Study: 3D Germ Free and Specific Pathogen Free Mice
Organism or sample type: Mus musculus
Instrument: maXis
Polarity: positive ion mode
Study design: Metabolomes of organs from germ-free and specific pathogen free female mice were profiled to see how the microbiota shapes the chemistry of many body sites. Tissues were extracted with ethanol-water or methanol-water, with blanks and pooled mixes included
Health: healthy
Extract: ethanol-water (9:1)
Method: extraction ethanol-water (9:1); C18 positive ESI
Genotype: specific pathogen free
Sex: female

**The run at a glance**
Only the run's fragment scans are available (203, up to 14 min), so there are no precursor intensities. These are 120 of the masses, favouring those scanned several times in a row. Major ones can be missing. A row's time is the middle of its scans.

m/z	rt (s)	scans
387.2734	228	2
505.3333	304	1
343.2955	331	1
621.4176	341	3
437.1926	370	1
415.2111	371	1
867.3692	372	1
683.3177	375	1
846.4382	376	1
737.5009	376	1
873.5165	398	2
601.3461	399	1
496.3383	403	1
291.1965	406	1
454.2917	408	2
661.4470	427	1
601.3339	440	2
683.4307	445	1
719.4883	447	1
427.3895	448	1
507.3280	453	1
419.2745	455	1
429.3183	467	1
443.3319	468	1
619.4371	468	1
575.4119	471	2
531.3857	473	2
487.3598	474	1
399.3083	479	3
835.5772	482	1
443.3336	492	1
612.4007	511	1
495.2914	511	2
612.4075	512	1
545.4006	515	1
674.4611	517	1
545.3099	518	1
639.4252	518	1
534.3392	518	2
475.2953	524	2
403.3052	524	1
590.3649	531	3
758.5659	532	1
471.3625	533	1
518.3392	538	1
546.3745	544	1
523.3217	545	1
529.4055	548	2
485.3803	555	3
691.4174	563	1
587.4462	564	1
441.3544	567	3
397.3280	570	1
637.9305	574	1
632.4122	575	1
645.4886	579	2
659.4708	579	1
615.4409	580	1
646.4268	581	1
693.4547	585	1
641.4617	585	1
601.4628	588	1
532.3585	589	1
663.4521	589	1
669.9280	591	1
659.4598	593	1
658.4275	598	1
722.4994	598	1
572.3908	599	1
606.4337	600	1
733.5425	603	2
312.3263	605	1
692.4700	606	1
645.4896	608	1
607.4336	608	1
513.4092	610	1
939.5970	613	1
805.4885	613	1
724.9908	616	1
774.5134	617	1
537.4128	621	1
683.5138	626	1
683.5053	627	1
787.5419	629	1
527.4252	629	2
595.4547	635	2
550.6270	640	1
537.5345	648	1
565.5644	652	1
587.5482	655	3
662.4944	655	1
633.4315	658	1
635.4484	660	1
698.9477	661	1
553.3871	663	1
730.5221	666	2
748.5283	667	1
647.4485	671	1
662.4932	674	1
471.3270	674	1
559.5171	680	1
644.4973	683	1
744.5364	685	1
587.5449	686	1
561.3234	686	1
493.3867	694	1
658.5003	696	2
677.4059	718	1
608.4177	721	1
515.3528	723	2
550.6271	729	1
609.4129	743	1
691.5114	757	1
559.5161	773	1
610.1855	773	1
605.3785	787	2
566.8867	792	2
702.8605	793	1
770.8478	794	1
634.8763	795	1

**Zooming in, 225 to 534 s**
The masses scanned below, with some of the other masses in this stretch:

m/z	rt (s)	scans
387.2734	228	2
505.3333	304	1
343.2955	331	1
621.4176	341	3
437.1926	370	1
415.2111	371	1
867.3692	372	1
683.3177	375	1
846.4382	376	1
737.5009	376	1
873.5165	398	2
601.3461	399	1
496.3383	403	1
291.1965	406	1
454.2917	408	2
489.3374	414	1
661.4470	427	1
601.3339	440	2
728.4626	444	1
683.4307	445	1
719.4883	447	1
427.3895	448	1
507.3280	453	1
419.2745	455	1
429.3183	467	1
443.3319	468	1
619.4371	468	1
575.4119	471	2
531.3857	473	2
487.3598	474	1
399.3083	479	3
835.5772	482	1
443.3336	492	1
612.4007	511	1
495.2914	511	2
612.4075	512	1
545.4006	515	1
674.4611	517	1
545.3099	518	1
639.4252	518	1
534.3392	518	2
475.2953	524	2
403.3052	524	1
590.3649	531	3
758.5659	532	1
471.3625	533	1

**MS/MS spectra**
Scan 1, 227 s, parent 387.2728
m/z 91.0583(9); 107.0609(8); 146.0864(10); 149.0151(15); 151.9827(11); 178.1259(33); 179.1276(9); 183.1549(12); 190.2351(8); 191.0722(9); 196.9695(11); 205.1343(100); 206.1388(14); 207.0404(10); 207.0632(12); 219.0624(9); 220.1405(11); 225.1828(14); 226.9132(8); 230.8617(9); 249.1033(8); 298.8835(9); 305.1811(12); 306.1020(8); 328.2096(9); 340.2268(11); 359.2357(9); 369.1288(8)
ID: Best ion formula, uncertain: C20H36N4NaO2+. A better scan would help confirm this.

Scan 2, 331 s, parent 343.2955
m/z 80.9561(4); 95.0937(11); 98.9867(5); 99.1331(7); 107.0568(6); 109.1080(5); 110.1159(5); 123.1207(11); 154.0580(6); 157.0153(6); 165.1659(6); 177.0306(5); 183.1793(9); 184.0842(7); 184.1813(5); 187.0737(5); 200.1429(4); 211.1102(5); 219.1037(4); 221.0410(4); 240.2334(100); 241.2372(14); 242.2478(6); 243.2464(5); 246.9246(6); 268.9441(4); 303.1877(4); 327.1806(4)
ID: Best ion formula, uncertain: C19H39N2O3+. (p = 0.90). Class: Carboxylic acids and derivatives.
Annotated peaks: 242.2478 C15H32NO+; 240.2334 C15H30NO+

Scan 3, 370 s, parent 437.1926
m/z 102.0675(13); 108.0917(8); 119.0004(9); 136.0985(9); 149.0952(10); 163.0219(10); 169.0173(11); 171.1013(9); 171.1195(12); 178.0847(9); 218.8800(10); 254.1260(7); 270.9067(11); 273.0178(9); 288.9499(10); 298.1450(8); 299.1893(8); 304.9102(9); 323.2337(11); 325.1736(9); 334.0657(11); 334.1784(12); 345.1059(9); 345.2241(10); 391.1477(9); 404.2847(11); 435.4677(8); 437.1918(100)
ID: Best ion formula, uncertain: C24H30NaO6+. A better scan would help confirm this.

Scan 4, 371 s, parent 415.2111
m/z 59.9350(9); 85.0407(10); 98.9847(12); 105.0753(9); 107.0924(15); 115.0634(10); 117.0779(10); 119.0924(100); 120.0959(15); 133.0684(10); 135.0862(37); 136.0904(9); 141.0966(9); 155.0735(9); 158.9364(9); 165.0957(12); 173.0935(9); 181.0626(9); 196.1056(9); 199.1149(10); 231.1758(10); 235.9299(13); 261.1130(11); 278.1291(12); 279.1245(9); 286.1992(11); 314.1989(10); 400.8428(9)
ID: Best ion formula, uncertain: C24H31O6+. A better scan would help confirm this.

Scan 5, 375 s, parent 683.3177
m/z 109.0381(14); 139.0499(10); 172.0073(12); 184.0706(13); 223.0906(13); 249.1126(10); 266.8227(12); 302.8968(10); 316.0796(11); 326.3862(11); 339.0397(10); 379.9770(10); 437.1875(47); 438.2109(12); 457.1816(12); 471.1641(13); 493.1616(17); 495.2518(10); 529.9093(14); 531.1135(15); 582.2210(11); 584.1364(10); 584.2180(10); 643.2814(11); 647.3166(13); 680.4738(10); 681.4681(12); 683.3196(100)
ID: Best ion formula, uncertain: C39H48NaO9+. Another ion of the same compound would help confirm this.

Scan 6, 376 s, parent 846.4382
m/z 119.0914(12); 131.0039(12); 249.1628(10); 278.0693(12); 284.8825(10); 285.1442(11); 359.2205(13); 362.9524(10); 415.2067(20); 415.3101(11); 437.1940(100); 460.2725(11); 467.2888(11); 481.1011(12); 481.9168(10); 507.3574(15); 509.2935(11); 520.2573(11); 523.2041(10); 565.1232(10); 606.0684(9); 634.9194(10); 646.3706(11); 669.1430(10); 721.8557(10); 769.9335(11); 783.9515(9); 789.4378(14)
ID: Best ion formula, uncertain: C48H64NO12+. Another ion of the same compound would help confirm this. (p = 0.71).
Annotated peaks: 565.1232 C28H23NO12+•; 523.2041 C25H33NO11+•; 520.2573 C27H38NO9+; 509.2935 C24H45O11+; 507.3574 C29H49NO6+•; 481.1011 C24H19NO10+•; 467.2888 C25H41NO7+•; 460.2725 C19H42NO11+; 437.1940 C26H29O6+; 415.3101 C26H41NO3+•; 415.2067 C31H27O+; 359.2205 C22H31O4+; 249.1628 C19H21+

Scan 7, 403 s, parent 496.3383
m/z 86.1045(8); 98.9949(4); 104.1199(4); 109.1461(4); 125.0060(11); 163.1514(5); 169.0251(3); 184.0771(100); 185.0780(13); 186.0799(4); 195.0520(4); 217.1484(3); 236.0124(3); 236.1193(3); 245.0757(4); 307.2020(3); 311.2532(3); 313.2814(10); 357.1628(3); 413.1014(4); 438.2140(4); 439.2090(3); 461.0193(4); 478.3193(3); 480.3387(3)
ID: Composition C24H51NO7P+; not identified further.

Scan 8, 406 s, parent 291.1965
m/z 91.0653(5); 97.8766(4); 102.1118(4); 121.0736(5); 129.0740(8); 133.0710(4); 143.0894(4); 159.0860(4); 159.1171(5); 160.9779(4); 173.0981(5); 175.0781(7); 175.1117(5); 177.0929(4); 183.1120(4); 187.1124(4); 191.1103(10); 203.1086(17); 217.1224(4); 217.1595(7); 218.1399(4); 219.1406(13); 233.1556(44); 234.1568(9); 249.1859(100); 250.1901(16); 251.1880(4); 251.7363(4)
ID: Likely formula C18H26O3 ([M+H]+, ion C18H27O3+). A better scan would help confirm this. (p = 0.80).
Candidates for C18H26O3 [M+H]+, with the chance of each: Inocoterone acetate, CCC1=C2CCC3(C)C(OC(C)=O)CCC3C2CCC1=O (42%); COc1cc(C)c(OC(C)=O)c2c1C(C)CCC2C(C)C (3%); not listed (55%)
Annotated peaks: 249.1859 C16H25O2+; 217.1595 C15H21O+; 217.1224 C14H17O2+; 187.1124 C13H15O+; 175.1117 C12H15O+; 159.1171 C12H15+

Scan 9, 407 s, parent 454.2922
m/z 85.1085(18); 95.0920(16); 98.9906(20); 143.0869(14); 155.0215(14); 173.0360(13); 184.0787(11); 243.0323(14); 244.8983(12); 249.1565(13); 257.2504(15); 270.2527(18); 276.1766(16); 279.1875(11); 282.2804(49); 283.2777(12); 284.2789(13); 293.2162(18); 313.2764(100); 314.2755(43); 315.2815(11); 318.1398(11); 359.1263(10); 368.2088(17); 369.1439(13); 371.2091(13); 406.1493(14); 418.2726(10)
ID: Composition C21H45NO7P+; not identified further. A better scan would help confirm this.

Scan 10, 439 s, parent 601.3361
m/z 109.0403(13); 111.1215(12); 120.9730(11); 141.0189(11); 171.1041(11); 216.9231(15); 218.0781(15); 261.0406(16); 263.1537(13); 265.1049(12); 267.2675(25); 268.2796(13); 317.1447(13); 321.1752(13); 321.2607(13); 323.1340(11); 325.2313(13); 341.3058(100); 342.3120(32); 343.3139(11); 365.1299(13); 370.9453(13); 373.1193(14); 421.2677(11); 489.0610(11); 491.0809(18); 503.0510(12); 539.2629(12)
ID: Composition C27H54O12P+; not identified further. A better scan would help confirm this.

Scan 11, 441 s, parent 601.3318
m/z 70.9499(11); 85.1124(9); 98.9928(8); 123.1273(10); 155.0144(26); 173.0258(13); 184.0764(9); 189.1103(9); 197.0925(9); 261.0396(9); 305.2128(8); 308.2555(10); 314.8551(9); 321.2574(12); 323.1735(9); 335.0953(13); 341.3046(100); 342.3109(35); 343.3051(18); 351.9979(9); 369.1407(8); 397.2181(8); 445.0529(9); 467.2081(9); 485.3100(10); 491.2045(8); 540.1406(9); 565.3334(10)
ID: A weak lead: LPI 18:0, C27H53O12P, [M+H]+. A better scan would help confirm this. (p = 0.69).
Annotated peaks: 485.3100 C26H45O8+; 341.3046 C21H41O3+; 321.2574 C24H33+; 305.2128 C19H29O3+; 261.0396 C13H9O6+; 197.0925 C7H18O4P+

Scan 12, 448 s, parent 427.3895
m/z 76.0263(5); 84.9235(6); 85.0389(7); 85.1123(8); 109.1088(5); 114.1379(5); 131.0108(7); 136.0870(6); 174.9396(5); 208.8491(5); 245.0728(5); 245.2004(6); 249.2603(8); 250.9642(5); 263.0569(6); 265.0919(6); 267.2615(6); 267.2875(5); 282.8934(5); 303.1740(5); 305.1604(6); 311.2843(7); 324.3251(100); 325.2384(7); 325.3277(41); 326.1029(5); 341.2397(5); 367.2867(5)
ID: Best ion formula, uncertain: C25H51N2O3+. (p = 0.60).
Candidates for C25H50N2O3 [M+H]+, with the chance of each: carboxymethyl-dimethyl-[3-(octadecanoylamino)propyl]azanium, CCCCCCCCCCCCCCCCCC(=O)NCCC[N+](C)(C)CC(=O)[O-] (29%); CC(C)CCCCCCCCCCCCCCC(=O)NCCC[N+](C)(C)CC(=O)[O-] (4%); not listed (67%)
Annotated peaks: 324.3251 C21H42NO+; 85.0389 C3H5N2O+

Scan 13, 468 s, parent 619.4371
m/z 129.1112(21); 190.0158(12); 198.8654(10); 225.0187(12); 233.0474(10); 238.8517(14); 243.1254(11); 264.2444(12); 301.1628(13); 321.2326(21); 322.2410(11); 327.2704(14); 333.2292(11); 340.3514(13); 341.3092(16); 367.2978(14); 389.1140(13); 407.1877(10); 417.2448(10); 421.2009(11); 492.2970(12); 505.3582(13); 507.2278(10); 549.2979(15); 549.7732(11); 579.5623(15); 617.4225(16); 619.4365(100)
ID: Best ion formula, uncertain: C31H64NaO10+. Another ion of the same compound would help confirm this.

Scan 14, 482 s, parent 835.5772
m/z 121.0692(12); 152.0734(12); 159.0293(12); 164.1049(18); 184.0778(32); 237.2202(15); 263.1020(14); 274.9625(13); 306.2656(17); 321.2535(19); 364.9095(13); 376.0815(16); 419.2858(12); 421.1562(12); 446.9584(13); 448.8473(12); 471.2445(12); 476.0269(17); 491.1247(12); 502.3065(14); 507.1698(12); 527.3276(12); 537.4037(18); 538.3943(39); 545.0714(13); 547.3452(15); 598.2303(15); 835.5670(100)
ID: Best ion formula, uncertain: C43H84N2O11P+. A better scan would help confirm this.

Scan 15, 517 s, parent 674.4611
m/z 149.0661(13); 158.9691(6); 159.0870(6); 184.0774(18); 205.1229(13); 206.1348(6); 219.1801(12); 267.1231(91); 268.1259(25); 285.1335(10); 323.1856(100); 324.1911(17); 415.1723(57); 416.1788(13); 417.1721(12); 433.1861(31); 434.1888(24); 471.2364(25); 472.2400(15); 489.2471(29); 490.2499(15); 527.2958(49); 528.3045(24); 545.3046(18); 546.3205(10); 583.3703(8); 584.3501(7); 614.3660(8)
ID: Composition C39H64NO8+; not identified further. A better scan would help confirm this.

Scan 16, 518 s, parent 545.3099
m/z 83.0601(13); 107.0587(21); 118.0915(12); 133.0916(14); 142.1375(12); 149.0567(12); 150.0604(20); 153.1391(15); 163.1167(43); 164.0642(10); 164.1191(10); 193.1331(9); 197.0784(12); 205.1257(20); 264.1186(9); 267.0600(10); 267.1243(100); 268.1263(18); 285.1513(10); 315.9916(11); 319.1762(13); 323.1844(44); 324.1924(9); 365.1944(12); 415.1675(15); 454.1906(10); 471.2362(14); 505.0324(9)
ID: Small ions: 153.1391 C9H17N2+, 83.0601 C4H7N2+. Formula: undetermined. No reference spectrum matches.

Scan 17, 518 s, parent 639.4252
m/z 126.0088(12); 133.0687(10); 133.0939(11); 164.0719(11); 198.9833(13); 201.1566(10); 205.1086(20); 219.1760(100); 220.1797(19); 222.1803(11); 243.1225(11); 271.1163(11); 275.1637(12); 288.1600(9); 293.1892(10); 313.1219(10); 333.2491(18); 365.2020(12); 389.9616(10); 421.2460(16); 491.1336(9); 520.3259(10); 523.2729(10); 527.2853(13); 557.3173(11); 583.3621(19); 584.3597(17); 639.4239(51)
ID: Best ion formula, uncertain: C39H59O7+. Another ion of the same compound would help confirm this.

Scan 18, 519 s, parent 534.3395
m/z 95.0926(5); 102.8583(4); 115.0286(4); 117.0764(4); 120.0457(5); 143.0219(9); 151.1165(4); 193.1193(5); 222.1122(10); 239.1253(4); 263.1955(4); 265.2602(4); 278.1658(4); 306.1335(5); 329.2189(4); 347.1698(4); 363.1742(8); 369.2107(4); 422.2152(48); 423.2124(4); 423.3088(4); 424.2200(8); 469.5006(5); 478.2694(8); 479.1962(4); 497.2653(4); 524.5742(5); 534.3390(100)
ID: Best ion formula, uncertain: C28H49NNaO7+. (p = 0.62).
Annotated peaks: 534.3390 C28H49NNaO7+ precursor; 422.2152 C20H33NNaO7+; 239.1253 C11H20NaO4+; 222.1122 C12H16NO3+; 193.1193 C10H18NaO2+; 143.0219 C5H5NO4+•

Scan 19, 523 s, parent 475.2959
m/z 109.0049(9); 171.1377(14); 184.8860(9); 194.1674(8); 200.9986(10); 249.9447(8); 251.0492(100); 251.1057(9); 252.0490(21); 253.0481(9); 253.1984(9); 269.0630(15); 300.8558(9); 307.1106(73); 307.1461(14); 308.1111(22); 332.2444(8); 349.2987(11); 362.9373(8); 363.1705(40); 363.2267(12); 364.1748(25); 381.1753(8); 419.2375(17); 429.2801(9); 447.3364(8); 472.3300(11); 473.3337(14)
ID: Likely formula C28H43O4P ([M+H]+, ion C28H44O4P+).

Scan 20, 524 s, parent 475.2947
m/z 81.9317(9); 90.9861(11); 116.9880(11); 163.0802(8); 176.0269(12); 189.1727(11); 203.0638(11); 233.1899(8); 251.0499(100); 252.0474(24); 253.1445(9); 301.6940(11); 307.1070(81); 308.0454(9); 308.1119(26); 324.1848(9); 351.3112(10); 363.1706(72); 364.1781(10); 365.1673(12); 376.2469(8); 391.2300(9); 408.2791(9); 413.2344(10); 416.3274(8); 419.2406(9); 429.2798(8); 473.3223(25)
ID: Composition C28H44O4P+; not identified further. A better scan would help confirm this.

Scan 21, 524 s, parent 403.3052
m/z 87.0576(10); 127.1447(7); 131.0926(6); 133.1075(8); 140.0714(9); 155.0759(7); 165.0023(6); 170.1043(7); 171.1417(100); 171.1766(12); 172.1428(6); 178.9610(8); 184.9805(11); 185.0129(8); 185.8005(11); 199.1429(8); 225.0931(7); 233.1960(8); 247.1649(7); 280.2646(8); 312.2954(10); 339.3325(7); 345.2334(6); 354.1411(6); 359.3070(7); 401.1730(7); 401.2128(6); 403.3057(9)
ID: Best ion formula, uncertain: C22H43O6+. Much of the strong signal is not assigned to this ion.

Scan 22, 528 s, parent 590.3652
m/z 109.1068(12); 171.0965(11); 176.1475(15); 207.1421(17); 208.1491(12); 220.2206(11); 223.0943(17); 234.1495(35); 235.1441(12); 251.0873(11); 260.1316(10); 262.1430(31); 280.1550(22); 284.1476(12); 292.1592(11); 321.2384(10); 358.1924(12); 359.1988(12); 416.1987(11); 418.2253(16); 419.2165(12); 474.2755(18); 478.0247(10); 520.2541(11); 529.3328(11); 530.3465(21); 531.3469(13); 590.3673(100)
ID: Losses from the precursor: C2H4O2 to 530.3465. Formula: undetermined. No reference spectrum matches.

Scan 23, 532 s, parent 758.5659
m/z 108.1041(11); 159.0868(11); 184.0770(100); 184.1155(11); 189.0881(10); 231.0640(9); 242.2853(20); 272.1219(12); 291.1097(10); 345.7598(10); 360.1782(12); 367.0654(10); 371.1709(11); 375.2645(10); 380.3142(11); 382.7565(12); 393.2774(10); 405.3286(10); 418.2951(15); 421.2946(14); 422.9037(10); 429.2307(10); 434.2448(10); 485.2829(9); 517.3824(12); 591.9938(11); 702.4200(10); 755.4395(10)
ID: Composition C42H81NO8P+; not identified further. A better scan would help confirm this.

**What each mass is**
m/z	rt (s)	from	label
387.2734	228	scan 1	tentatively C20H36N4NaO2+
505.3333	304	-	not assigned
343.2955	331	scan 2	tentatively C19H39N2O3+
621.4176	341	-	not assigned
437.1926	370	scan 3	tentatively C24H30NaO6+
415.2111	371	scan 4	tentatively C24H31O6+
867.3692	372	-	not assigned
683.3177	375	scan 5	tentatively C39H48NaO9+
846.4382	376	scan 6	tentatively C48H64NO12+
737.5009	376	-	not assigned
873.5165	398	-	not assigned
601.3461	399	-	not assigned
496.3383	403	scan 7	probably C24H51NO7P+
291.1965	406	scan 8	probably C18H26O3 [M+H]+
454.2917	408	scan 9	probably C21H45NO7P+
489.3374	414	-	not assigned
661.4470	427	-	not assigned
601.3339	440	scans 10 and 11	tentatively LPI 18:0, C27H53O12P [M+H]+
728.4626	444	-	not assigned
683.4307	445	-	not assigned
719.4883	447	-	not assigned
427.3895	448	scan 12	tentatively C25H51N2O3+
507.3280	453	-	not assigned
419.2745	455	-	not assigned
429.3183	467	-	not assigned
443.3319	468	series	probably a PEG-type polymer or detergent, one of a series with steps of C2H4O
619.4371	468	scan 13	tentatively C31H64NaO10+, in a PEG-type series, so probably a contaminant
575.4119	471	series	probably a PEG-type polymer or detergent, one of a series with steps of C2H4O
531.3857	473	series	probably a PEG-type polymer or detergent, one of a series with steps of C2H4O
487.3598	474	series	probably a PEG-type polymer or detergent, one of a series with steps of C2H4O
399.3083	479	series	probably a PEG-type polymer or detergent, one of a series with steps of C2H4O
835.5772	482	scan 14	tentatively C43H84N2O11P+
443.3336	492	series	probably a PEG-type polymer or detergent, one of a series with steps of C2H4O
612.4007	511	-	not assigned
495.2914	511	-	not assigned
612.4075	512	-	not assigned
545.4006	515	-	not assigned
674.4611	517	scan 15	probably C39H64NO8+
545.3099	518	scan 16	not assigned
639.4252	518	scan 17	tentatively C39H59O7+
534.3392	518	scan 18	tentatively C28H49NNaO7+
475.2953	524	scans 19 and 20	probably C28H43O4P [M+H]+
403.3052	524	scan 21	tentatively C22H43O6+ (the spectrum may be mixed)
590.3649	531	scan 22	not assigned
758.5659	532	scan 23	probably C42H81NO8P+
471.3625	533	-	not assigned